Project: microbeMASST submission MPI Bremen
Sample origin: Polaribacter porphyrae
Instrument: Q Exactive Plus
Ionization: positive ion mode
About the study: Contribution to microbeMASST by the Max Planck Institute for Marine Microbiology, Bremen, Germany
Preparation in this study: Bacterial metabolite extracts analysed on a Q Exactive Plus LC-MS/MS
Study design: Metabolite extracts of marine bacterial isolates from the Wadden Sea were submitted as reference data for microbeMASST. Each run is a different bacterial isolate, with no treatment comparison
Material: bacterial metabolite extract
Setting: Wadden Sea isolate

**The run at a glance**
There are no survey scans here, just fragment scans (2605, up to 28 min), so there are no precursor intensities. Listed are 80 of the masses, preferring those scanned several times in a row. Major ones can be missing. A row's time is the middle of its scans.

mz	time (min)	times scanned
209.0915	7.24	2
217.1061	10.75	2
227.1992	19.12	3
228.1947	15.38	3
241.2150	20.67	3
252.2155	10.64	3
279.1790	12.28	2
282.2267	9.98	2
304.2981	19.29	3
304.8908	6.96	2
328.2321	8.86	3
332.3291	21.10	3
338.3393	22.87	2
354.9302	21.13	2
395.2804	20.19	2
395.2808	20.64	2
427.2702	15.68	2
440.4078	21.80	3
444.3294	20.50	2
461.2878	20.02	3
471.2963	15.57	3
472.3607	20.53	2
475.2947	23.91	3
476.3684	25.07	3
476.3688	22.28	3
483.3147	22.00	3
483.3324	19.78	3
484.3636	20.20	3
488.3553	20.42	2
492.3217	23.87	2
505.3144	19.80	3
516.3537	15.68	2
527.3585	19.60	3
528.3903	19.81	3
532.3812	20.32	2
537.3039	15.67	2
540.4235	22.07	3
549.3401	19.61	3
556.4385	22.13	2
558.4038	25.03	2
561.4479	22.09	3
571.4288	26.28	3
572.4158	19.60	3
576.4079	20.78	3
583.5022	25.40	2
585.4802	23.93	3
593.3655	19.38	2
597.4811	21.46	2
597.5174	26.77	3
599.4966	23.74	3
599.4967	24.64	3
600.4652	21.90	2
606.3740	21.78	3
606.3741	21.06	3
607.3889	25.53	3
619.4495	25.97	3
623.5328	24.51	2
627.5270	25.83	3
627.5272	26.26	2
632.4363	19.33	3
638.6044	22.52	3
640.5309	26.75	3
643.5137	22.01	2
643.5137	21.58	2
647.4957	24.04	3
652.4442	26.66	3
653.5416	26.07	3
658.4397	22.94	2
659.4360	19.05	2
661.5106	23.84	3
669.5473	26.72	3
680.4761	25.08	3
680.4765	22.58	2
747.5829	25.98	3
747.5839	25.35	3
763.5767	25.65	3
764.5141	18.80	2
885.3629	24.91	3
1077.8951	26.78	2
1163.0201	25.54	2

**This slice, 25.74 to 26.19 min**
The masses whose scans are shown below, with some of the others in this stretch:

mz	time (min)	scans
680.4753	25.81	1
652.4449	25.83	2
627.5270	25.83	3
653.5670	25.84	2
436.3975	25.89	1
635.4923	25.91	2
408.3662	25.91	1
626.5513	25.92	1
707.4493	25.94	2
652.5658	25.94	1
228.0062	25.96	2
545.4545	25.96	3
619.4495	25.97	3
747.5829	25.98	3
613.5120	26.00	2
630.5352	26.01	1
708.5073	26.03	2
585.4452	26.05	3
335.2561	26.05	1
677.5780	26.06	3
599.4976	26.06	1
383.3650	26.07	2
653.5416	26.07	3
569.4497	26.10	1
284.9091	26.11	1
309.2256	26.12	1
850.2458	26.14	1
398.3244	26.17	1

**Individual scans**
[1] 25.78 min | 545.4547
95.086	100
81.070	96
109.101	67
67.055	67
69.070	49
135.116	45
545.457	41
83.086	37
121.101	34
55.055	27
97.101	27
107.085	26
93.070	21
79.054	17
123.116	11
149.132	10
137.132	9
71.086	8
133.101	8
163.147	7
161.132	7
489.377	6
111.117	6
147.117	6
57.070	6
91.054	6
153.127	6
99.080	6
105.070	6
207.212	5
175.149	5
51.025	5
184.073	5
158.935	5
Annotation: Peaks explained: 109.101 C8H13+, 95.086 C7H11+, 81.070 C6H9+, 67.055 C5H7+. Ion formula probably C35H61O4+. (p = 0.70)

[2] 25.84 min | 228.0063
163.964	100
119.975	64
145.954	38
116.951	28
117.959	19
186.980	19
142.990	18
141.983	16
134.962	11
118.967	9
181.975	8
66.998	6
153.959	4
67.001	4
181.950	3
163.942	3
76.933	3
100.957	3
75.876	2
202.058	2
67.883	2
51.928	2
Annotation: Likely inorganic or metal-containing ion. (p = 0.80)

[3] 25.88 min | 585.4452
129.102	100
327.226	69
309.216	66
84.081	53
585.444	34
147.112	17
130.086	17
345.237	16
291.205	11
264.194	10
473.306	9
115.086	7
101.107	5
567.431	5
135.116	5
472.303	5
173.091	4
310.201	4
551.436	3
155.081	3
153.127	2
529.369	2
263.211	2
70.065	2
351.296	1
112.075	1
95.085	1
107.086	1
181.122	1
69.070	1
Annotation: Low-mass fragments fit 147.112 C6H15N2O2+, 130.086 C6H12NO2+, 129.102 C6H13N2O+, 115.086 C5H11N2O+, 84.081 C5H10N+. Possible markers: 84.081 (lysine or pipecolate immonium). Candidate ion formulas, none certain: C32H61N2O7+, score 0.36. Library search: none.

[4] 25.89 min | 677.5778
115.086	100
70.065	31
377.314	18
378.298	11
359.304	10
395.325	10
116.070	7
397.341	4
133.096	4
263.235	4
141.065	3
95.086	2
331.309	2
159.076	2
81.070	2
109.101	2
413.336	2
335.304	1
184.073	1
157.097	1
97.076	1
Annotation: Assigned ions: 378.298 C23H40NO3+, 377.314 C23H41N2O2+, 115.086 C5H11N2O+, 70.065 C4H8N+. Ion C41H77N2O5+, likely [M+H]+ of C41H76N2O5; structure open. (p = 0.90). Likely class: Carboxylic acids and derivatives.
Ranked candidates for C41H76N2O5 [M+H]+: CCCCCCCCC=CCCCCCCCC(=O)OC(C=CCCCCCCCC)CCCCCCC(=O)NC(CCCN)C(=O)O (6%) | CCCCCCCCC=CCCCCCCCC(=O)OC(CCCCCC=CCCCCCCCC)CC(=O)NC(CCCN)C(=O)O (in silico) (5%) | other (89%)

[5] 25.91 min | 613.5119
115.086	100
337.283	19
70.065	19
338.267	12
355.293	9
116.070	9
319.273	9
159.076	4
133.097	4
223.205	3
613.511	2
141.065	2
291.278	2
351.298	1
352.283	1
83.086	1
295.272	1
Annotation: Ion C35H69N2O6+, likely [M+H]+ of C35H68N2O6; structure open. (p = 0.99). Likely class: Carboxylic acids and derivatives.
Ranked candidates for C35H68N2O6 [M+H]+: CC(C)CCCCCCCCCC(O)CC(=O)OC(CCCCCCCCCC(C)C)CC(=O)NC(CCCN)C(=O)O (in silico) (13%) | other (87%)

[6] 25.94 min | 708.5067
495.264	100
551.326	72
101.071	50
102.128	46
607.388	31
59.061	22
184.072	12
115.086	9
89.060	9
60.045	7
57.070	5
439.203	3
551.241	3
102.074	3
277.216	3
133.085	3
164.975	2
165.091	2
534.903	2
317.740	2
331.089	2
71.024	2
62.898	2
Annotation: Low-mass fragments fit 115.086 C5H11N2O+, 102.128 C6H16N+, 101.071 C4H9N2O+, 89.060 C4H9O2+. Candidate ion formulas, none certain: C46H66N3O3+, score 0.10. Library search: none.

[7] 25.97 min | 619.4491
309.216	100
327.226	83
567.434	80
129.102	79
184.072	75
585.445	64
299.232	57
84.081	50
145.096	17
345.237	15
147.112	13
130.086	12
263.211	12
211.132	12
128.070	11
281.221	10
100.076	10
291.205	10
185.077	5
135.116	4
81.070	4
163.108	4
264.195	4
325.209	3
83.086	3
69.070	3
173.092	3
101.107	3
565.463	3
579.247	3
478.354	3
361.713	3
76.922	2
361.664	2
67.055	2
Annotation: Low-mass fragments fit 147.112 C6H15N2O2+, 145.096 C6H13N2O2+, 130.086 C6H12NO2+, 129.102 C6H13N2O+, 84.081 C5H10N+. Possible markers: 84.081 (lysine or pipecolate immonium). Candidate ion formulas, none certain: C32H63N2O9+, score 0.50. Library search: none.

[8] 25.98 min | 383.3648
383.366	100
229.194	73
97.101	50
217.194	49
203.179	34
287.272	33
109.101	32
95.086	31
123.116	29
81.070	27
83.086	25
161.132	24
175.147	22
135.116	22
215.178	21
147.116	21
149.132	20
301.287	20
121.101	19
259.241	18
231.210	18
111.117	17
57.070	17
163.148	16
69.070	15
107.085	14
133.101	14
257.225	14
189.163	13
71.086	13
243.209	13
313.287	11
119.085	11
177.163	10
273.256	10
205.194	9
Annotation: Assigned product ions: 229.194 C17H25+, 217.194 C16H25+, 203.179 C15H23+, 109.101 C8H13+, 97.101 C7H13+, 95.086 C7H11+. Composition C28H47+; not identified further. (p = 0.97)

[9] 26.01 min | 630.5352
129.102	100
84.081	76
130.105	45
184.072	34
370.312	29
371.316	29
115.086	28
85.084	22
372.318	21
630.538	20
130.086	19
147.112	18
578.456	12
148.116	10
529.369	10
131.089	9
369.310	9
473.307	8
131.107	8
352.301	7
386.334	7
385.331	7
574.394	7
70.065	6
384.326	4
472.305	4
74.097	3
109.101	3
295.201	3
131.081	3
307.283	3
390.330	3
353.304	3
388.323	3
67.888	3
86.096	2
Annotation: Low-mass fragments fit 147.112 C6H15N2O2+, 130.086 C6H12NO2+, 129.102 C6H13N2O+, 115.086 C5H11N2O+, 84.081 C5H10N+. Possible markers: 84.081 (lysine or pipecolate immonium). No confident formula. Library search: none.

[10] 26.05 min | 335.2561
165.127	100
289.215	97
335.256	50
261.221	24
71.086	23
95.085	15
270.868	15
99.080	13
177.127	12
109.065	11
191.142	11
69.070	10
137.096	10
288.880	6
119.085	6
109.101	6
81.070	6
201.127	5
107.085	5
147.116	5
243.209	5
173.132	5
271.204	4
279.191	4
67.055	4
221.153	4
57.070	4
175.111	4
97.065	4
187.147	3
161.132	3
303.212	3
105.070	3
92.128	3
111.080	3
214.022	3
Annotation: Fragment formulas: 289.215 C19H29O2+, 261.221 C18H29O+, 165.127 C11H17O+, 99.080 C6H11O+, 95.085 C7H11+, 71.086 C5H11+. Composition C21H35O3+; not identified further. (p = 0.98)

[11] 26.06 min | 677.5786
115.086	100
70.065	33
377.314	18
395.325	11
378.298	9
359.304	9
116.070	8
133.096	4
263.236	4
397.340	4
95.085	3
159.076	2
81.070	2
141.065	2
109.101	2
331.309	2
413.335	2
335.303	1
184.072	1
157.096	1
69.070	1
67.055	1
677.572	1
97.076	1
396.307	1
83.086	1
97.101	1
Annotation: Assigned ions: 115.086 C5H11N2O+, 70.065 C4H8N+. Ion C41H77N2O5+, likely [M+H]+ of C41H76N2O5; structure open. (p = 0.90). Likely class: Carboxylic acids and derivatives.
Ranked candidates for C41H76N2O5 [M+H]+: CCCCCCCCC=CCCCCCCCC(=O)OC(C=CCCCCCCCC)CCCCCCC(=O)NC(CCCN)C(=O)O (6%) | CCCCCCCCC=CCCCCCCCC(=O)OC(CCCCCC=CCCCCCCCC)CC(=O)NC(CCCN)C(=O)O (in silico) (5%) | other (89%)

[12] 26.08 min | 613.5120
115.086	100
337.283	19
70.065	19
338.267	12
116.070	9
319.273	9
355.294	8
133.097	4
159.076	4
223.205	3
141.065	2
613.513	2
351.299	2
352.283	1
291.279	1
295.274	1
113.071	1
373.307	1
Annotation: Peaks explained: 337.283 C20H37N2O2+, 115.086 C5H11N2O+. Ion C35H69N2O6+, likely [M+H]+ of C35H68N2O6; structure open. (p = 0.99). Likely class: Carboxylic acids and derivatives.
Ranked candidates for C35H68N2O6 [M+H]+: CC(C)CCCCCCCCCC(O)CC(=O)OC(CCCCCCCCCC(C)C)CC(=O)NC(CCCN)C(=O)O (in silico) (13%) | other (87%)

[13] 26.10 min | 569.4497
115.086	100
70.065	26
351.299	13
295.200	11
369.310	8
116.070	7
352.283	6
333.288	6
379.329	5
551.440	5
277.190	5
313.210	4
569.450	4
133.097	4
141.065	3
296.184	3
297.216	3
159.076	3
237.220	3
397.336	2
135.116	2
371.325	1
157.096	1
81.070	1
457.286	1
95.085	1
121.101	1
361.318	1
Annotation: Fragments: 369.310 C21H41N2O3+, 351.299 C21H39N2O2+, 115.086 C5H11N2O+, 70.065 C4H8N+. Ion C32H61N2O6+, likely [M+H]+ of C32H60N2O6; structure open. (p = 0.78) Likely class: Carboxylic acids and derivatives.

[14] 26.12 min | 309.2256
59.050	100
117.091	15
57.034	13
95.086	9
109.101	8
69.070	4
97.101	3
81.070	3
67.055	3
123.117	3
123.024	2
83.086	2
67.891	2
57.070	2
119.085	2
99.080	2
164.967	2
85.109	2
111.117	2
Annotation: Fragments: 117.091 C6H13O2+, 59.050 C3H7O+. Ion C15H33O6+, likely [M+H]+ of C15H32O6; structure open. (p = 0.87) Likely class: Organooxygen compounds.

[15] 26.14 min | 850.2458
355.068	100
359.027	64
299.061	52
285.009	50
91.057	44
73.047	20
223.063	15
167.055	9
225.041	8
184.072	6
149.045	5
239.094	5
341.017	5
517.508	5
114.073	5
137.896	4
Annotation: Likely siloxane background ion. (p = 0.95)

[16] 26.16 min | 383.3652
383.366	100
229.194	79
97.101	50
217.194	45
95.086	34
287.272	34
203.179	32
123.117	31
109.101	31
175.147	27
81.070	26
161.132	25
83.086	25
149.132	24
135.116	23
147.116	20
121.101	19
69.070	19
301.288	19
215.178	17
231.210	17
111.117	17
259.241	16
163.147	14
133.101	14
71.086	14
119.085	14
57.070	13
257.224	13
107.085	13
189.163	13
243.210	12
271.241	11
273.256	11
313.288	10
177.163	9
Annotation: Assigned product ions: 229.194 C17H25+, 217.194 C16H25+, 97.101 C7H13+, 95.086 C7H11+. Composition C28H47+; not identified further. (p = 0.97)

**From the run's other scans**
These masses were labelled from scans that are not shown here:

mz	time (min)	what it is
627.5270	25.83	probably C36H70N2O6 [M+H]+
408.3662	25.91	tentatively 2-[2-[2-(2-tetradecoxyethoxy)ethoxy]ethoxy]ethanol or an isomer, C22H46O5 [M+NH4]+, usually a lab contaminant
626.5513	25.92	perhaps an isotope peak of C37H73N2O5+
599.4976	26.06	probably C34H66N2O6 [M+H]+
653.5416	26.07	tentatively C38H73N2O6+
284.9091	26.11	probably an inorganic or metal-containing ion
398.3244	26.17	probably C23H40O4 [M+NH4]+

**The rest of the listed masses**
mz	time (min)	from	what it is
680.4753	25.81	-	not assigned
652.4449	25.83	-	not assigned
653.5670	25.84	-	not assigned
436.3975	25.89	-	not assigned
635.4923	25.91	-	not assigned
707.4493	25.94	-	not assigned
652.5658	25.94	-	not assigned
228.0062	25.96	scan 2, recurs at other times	probably an inorganic or metal-containing ion (perhaps background, or a peak's tail)
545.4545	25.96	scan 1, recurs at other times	tentatively C35H61O4+ (perhaps background, or a peak's tail)
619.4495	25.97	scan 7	not assigned
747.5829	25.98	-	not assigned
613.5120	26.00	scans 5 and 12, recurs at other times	probably C35H68N2O6 [M+H]+ (perhaps background, or a peak's tail)
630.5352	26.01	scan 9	not assigned
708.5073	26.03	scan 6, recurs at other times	not assigned (perhaps background, or a peak's tail)
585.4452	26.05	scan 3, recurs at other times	not assigned (perhaps background, or a peak's tail)
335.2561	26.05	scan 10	C21H35O3+
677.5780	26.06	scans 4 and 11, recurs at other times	probably C41H76N2O5 [M+H]+ (perhaps background, or a peak's tail)
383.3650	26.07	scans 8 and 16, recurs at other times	C28H47+ (perhaps background, or a peak's tail)
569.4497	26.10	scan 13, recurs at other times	probably C32H60N2O6 [M+H]+ (perhaps background, or a peak's tail)
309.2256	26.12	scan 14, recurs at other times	probably C15H32O6 [M+H]+ (perhaps background, or a peak's tail)
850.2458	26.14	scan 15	probably a siloxane background ion